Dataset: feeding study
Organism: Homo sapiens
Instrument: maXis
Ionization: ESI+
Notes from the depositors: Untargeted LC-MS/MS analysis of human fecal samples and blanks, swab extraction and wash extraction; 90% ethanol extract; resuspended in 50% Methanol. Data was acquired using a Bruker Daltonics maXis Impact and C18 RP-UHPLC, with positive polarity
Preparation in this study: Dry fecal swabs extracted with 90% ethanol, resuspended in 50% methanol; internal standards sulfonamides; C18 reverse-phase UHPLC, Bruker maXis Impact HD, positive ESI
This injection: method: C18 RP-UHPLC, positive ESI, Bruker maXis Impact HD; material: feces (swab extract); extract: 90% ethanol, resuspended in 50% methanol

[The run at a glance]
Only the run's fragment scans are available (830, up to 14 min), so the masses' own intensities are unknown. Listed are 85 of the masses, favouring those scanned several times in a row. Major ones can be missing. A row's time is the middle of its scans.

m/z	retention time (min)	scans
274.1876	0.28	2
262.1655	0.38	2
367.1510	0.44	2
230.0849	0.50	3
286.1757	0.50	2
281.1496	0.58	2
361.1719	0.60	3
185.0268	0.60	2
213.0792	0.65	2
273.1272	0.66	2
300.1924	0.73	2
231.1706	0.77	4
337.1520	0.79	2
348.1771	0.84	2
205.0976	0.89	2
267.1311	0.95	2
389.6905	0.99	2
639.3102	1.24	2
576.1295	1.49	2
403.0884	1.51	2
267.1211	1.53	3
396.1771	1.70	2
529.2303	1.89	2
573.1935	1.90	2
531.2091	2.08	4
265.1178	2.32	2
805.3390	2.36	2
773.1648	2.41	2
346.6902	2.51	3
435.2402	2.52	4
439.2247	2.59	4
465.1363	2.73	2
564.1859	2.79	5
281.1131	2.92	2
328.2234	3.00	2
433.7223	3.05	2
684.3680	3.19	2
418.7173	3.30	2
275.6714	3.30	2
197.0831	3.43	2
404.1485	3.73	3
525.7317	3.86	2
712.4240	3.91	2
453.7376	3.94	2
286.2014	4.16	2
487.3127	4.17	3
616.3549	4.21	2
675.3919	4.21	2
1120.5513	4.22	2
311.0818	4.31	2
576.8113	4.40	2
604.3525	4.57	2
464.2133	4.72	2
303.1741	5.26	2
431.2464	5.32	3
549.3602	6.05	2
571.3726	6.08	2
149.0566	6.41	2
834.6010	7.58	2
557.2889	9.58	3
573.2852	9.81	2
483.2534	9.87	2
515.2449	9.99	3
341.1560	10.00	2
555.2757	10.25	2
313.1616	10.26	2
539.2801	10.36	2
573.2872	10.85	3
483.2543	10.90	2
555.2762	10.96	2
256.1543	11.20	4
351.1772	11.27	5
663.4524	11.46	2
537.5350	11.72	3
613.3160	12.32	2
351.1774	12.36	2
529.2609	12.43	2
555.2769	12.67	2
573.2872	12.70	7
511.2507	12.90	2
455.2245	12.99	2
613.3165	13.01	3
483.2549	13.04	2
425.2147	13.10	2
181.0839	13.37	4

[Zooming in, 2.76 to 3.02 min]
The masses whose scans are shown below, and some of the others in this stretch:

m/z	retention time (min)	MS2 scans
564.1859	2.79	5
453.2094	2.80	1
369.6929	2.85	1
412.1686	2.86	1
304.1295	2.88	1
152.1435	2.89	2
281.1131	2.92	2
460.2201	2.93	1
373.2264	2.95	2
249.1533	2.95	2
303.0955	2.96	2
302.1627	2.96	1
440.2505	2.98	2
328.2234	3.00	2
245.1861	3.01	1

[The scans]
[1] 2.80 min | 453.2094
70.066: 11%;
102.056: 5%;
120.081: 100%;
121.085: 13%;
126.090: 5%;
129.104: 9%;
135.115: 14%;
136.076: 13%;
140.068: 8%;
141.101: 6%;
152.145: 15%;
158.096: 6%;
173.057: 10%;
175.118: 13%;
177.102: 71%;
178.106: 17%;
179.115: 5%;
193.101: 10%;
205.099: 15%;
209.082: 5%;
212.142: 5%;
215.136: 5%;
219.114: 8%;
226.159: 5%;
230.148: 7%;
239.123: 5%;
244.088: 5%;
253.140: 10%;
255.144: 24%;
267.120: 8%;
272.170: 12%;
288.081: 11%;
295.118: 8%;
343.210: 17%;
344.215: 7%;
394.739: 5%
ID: Small ions: 158.096 C11H12N+, 136.076 C8H10NO+, 120.081 C8H10N+, 70.066 C4H8N+. Often a marker: 120.081 (phenylalanine immonium); isomers are possible.

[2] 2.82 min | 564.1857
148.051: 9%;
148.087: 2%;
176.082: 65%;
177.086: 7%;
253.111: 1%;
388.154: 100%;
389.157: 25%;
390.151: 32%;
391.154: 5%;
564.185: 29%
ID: Likely formula C25H30ClN5O8 ([M+H]+, ion C25H31ClN5O8+). Class: Diazinanes.
Structure candidates for C25H30ClN5O8 [M+H]+, most likely first: 21% O=C(O)C1OC(Oc2ccc(N3CCN(CCCn4nc5ccccn5c4=O)CC3)cc2Cl)C(O)C(O)C1O (in silico) | 79% something else
Peaks: 564.185 C25H31ClN5O8+ (precursor) | 388.154 C19H23ClN5O2+ | 176.082 C9H10N3O+ | 148.051 C7H6N3O+

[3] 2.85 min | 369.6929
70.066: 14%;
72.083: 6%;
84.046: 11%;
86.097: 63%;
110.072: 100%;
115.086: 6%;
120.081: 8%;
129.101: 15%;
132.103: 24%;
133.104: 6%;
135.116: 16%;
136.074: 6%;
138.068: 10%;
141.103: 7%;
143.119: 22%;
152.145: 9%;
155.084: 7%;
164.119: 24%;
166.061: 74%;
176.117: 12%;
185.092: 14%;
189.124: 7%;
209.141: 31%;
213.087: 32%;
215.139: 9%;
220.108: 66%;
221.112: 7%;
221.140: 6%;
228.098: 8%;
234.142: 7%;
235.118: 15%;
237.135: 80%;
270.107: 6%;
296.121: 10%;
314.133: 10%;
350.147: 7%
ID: Small ions: 143.119 C7H15N2O+, 141.103 C7H13N2O+, 135.116 C10H15+, 132.103 C6H14NO2+, 120.081 C8H10N+, 115.086 C5H11N2O+, 86.097 C5H12N+, 70.066 C4H8N+. Often a marker: 86.097 (leucine or isoleucine immonium); isomers are possible.

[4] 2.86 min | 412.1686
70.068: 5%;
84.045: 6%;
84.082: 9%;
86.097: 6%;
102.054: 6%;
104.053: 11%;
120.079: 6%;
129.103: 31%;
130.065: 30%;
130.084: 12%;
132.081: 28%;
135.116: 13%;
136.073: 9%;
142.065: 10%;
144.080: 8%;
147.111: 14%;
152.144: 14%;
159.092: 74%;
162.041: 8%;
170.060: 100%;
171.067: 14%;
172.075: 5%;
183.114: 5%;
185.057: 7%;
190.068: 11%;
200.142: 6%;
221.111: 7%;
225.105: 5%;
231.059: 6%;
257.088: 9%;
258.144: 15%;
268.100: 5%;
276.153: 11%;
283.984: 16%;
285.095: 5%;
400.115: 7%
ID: Small ions: 152.144 C10H18N+, 144.080 C10H10N+, 142.065 C10H8N+, 135.116 C10H15+, 132.081 C9H10N+, 130.065 C9H8N+, 129.103 C6H13N2O+, 102.054 C4H8NO2+, 86.097 C5H12N+, 84.082 C5H10N+, 84.045 C4H6NO+. Often a marker: 130.065 (indole methylene); isomers are possible.

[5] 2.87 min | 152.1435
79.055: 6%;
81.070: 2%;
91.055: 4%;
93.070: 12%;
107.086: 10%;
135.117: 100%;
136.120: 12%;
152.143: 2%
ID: Ion formula C10H18N+; adduct and structure open. Class: Organonitrogen compounds.
Peaks: 152.143 C10H18N+ (precursor) | 135.117 C10H15+ | 107.086 C8H11+ | 93.070 C7H9+ | 79.055 C6H7+

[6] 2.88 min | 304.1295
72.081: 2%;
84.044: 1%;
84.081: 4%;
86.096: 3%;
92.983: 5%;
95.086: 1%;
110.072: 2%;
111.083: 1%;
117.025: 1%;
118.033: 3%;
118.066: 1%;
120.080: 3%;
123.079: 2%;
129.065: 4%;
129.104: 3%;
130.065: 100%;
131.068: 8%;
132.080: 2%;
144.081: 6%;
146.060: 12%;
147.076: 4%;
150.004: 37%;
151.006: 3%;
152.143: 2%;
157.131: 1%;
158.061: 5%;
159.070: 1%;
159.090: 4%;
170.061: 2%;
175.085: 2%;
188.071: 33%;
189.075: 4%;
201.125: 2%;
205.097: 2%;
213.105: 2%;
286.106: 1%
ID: Likely formula C15H17N3O4 ([M+H]+, ion C15H18N3O4+). Class: Carboxylic acids and derivatives.
Structure candidates for C15H17N3O4 [M+H]+, most likely first: 10% indol-3-ylacetylglutamine, NC(=O)CCC(NC(=O)Cc1c[nH]c2ccccc12)C(=O)O | 4% CC(=O)NCC(=O)NC(Cc1c[nH]c2ccccc12)C(=O)O (in silico) | 86% something else
Peaks: 188.071 C11H10NO2+ | 158.061 C10H8NO+ | 146.060 C9H8NO+ | 144.081 C10H10N+ | 130.065 C9H8N+ | 129.065 C5H9N2O2+ | 84.081 C5H10N+

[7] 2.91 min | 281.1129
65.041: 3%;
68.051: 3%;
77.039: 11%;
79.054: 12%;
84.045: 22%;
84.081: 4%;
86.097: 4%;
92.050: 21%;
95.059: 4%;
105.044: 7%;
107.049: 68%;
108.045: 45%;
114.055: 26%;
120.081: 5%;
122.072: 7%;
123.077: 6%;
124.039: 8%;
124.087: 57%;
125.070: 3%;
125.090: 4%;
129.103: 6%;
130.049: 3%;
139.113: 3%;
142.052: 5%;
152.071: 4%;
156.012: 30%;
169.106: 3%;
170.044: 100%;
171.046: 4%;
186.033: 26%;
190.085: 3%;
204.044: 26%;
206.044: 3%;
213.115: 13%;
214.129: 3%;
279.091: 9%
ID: Likely formula C13H16N2O5 ([M+H]+, ion C13H17N2O5+).
Structure candidates for C13H16N2O5 [M+H]+, most likely first: 22% 5-amino-5-oxo-2-[(2-phenoxyacetyl)amino]pentanoic acid, NC(=O)CCC(NC(=O)COc1ccccc1)C(=O)O (in silico) | 78% something else
Peaks: 170.044 C7H8NO4+ | 152.071 C8H10NO2+ | 129.103 C6H13N2O+ | 124.039 C6H6NO2+ | 120.081 C8H10N+ | 114.055 C5H8NO2+ | 108.045 C6H6NO+ | 107.049 C7H7O+ | 105.044 C6H5N2+ | 92.050 C6H6N+ | 84.081 C5H10N+ | 84.045 C4H6NO+ | 79.054 C6H7+ | 77.039 C6H5+

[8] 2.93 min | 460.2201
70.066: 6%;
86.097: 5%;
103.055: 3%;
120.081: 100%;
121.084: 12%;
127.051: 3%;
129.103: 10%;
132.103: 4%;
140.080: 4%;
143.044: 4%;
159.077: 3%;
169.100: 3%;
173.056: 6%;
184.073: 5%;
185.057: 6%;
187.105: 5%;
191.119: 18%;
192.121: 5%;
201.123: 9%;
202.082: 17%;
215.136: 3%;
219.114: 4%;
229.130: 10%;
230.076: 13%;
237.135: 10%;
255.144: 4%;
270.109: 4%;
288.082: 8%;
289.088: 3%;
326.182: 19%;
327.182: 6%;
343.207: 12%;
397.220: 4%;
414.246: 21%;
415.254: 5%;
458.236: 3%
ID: Small ions: 129.103 C6H13N2O+, 120.081 C8H10N+, 70.066 C4H8N+. Often a marker: 120.081 (phenylalanine immonium); isomers are possible.

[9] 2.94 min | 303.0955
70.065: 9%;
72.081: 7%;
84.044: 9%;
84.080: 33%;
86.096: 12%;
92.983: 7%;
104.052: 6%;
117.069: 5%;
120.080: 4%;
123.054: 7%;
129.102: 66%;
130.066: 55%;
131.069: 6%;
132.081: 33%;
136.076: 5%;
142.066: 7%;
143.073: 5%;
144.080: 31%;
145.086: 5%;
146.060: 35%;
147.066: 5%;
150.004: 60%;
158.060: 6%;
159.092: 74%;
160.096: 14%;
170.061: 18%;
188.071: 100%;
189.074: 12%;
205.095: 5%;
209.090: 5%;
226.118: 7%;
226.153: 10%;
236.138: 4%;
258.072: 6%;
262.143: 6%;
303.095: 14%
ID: Elutes with scan 7, and the two masses fit one molecule, C13H16N2O5, as [M+H]+ there and [M+Na]+ here. So this ion is probably C13H16N2NaO5+.
Peaks: 303.095 C13H16N2NaO5+ (precursor) | 258.072 C12H13NNaO4+ | 205.095 C9H14N2NaO2+ | 188.071 C11H10NO2+ | 170.061 C11H8NO+ | 159.092 C10H11N2+ | 158.060 C10H8NO+ | 150.004 C4H3N2NaO3+• | 146.060 C9H8NO+ | 144.080 C10H10N+ | 142.066 C10H8N+ | 136.076 C8H10NO+ | 132.081 C9H10N+ | 130.066 C9H8N+ | 129.102 C6H13N2O+ | 123.054 C4H8N2NaO+ | 117.069 C9H9+ | 86.096 C5H12N+ | 84.080 C5H10N+ | 84.044 C4H6NO+ | 72.081 C4H10N+ | 70.065 C4H8N+

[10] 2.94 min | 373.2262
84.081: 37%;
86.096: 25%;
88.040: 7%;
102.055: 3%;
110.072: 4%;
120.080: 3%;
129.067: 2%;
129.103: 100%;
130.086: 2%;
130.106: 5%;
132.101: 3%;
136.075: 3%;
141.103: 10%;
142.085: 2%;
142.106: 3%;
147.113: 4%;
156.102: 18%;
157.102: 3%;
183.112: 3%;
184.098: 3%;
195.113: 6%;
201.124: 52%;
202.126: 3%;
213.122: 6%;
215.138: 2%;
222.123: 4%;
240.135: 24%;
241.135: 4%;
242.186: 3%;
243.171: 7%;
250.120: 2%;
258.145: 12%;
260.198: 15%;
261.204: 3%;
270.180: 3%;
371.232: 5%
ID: Small ions: 141.103 C7H13N2O+, 88.040 C3H6NO2+, 86.096 C5H12N+, 84.081 C5H10N+. Often a marker: 86.096 (leucine or isoleucine immonium), 84.081 (lysine or pipecolate immonium); isomers are possible.

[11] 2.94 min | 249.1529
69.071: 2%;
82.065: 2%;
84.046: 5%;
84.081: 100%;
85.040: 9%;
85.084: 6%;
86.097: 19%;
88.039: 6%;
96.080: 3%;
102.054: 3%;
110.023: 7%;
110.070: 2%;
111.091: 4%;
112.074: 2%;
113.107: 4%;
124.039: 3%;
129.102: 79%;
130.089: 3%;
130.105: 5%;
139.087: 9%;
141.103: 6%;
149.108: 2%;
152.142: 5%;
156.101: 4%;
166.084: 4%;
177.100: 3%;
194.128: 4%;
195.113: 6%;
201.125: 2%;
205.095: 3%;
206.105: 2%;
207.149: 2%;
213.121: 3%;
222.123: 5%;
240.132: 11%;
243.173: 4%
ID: No annotation.

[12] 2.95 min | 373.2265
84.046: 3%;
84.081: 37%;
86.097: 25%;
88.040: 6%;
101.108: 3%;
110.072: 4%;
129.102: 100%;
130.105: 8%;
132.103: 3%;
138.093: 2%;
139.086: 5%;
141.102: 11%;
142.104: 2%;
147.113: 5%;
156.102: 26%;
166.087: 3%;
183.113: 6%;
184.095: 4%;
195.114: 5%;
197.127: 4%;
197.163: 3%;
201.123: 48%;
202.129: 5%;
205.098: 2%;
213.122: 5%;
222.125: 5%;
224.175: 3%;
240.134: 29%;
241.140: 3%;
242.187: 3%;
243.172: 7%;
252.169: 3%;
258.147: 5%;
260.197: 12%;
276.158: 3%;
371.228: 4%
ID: Small ions: 88.040 C3H6NO2+, 86.097 C5H12N+, 84.081 C5H10N+. Often a marker: 86.097 (leucine or isoleucine immonium), 84.081 (lysine or pipecolate immonium); isomers are possible.

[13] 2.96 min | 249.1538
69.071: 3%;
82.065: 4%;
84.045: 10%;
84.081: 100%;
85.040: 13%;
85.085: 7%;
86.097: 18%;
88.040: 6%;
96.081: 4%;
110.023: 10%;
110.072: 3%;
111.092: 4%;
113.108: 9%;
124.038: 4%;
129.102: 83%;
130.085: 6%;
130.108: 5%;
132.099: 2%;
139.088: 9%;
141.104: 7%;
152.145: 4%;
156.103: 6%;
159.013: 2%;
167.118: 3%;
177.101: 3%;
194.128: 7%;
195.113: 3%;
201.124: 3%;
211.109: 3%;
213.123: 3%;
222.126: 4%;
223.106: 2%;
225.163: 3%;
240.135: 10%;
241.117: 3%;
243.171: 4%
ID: Not annotated.

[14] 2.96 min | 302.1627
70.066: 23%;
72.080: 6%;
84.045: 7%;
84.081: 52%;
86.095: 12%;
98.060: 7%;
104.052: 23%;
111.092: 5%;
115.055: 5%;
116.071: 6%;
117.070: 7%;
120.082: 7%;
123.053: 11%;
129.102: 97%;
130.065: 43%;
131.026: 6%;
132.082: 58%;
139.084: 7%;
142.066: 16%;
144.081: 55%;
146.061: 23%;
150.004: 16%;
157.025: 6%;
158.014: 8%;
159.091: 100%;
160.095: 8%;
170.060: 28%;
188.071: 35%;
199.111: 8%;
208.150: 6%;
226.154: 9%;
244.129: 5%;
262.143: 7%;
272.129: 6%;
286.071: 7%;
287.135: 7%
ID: Small ions: 159.091 C10H11N2+, 144.081 C10H10N+, 142.066 C10H8N+, 132.082 C9H10N+, 130.065 C9H8N+, 120.082 C8H10N+, 117.070 C9H9+, 116.071 C5H10NO2+, 115.055 C9H7+, 111.092 C6H11N2+, 84.081 C5H10N+, 84.045 C4H6NO+, 72.080 C4H10N+, 70.066 C4H8N+. Often a marker: 159.091 (tryptophan immonium), 130.065 (indole methylene), 84.081 (lysine or pipecolate immonium); isomers are possible.

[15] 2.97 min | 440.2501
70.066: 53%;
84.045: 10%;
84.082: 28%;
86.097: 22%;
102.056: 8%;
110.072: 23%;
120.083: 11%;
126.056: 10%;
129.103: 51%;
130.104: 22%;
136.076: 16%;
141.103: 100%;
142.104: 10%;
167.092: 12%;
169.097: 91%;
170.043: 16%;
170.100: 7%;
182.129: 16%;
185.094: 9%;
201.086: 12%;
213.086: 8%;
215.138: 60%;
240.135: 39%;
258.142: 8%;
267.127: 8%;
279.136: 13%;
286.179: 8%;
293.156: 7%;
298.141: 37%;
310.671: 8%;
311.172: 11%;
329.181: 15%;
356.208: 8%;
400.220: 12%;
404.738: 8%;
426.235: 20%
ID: Ion formula probably C20H34N5O6+. The call may need more than this one scan.
Structure candidates for C20H33N5O6 [M+H]+, most likely first: 10% CC(NC(=O)C1CCCN1C(=O)CNC(=O)C(NC(=O)C1CCCN1)C(C)C)C(=O)O (in silico) | 90% something else
Peaks: 426.235 C19H32N5O6+ | 400.220 C17H30N5O6+ | 329.181 C14H25N4O5+ | 311.172 C14H23N4O4+ | 298.141 C13H20N3O5+ | 286.179 C18H24NO2+ | 279.136 C14H19N2O4+ | 258.142 C6H20N5O6+ | 240.135 C11H18N3O3+ | 215.138 C10H19N2O3+ | 182.129 C9H16N3O+ | 170.043 C5H6N4O3+• | 169.097 C8H13N2O2+ | 141.103 C7H13N2O+ | 136.076 C8H10NO+ | 129.103 C6H13N2O+ | 126.056 C6H8NO2+ | 110.072 C5H8N3+ | 102.056 C4H8NO2+ | 86.097 C5H12N+ | 84.045 C4H6NO+ | 70.066 C4H8N+

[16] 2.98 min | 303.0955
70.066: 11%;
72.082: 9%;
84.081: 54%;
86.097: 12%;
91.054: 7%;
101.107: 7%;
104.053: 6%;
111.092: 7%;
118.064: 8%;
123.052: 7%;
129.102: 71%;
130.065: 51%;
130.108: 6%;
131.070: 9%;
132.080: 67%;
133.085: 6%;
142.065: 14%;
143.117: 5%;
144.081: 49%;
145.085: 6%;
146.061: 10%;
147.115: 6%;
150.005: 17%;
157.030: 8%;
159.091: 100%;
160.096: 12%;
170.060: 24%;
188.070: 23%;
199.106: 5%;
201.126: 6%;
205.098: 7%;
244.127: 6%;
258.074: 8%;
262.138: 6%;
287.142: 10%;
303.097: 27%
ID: Appears at about the same time as scan 7, and together they fit one molecule, C13H16N2O5, as [M+H]+ there and [M+Na]+ here. So this ion is probably C13H16N2NaO5+.
Peaks: 303.097 C13H16N2NaO5+ (precursor) | 258.074 C12H13NNaO4+ | 205.098 C11H13N2O2+ | 188.070 C11H10NO2+ | 170.060 C11H8NO+ | 159.091 C10H11N2+ | 144.081 C10H10N+ | 142.065 C10H8N+ | 132.080 C9H10N+ | 130.065 C9H8N+ | 129.102 C6H13N2O+ | 118.064 C8H8N+ | 111.092 C6H11N2+ | 101.107 C5H13N2+ | 91.054 C7H7+ | 86.097 C5H12N+ | 84.081 C5H10N+ | 70.066 C4H8N+

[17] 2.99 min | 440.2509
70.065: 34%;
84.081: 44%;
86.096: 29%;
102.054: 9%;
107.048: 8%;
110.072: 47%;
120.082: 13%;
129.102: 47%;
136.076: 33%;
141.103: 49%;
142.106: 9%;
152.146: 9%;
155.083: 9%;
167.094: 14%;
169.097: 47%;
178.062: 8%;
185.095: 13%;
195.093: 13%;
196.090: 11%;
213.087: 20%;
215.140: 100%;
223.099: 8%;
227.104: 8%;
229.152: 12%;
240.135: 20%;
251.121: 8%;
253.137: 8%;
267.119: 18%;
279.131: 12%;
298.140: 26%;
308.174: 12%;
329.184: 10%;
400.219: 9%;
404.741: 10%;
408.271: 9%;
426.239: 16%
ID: Ion formula probably C20H34N5O6+. The call may need more than this one scan.
Structure candidates for C20H33N5O6 [M+H]+, most likely first: 10% CC(NC(=O)C1CCCN1C(=O)CNC(=O)C(NC(=O)C1CCCN1)C(C)C)C(=O)O (in silico) | 90% something else
Peaks: 400.219 C17H30N5O6+ | 308.174 C19H22N3O+ | 298.140 C13H20N3O5+ | 279.131 C9H19N4O6+ | 240.135 C11H18N3O3+ | 227.104 C10H15N2O4+ | 223.099 C13H11N4+ | 215.140 C10H19N2O3+ | 213.087 C9H13N2O4+ | 195.093 C13H11N2+ | 185.095 C13H13O+ | 178.062 C8H8N3O2+ | 169.097 C8H13N2O2+ | 167.094 C9H13NO2+• | 141.103 C7H13N2O+ | 136.076 C8H10NO+ | 129.102 C6H13N2O+ | 120.082 C8H10N+ | 110.072 C5H8N3+ | 86.096 C5H12N+ | 84.081 C5H10N+ | 70.065 C4H8N+

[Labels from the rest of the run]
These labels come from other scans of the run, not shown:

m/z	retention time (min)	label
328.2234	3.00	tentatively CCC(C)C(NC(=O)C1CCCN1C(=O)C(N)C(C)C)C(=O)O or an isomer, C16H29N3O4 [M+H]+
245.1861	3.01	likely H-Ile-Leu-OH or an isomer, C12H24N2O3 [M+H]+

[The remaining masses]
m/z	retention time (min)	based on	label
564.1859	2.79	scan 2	probably C25H30ClN5O8 [M+H]+
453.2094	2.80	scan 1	unassigned
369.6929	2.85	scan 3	unassigned
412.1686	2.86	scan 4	unassigned
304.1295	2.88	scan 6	probably C15H17N3O4 [M+H]+
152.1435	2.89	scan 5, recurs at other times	C10H18N+ (perhaps background, or a peak's tail)
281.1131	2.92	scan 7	probably C13H16N2O5 [M+H]+
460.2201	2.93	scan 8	unassigned
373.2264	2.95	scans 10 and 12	unassigned
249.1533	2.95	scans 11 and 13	unassigned
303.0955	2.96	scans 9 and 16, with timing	probably [M+Na]+ of the molecule that gives 281.1131 (C13H16N2O5)
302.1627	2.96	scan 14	unassigned
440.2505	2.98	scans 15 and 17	tentatively C20H34N5O6+

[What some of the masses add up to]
- At 2.92 min, 2 masses probably come from one molecule, C13H16N2O5: 281.1131 [M+H]+ and 303.0955 [M+Na]+.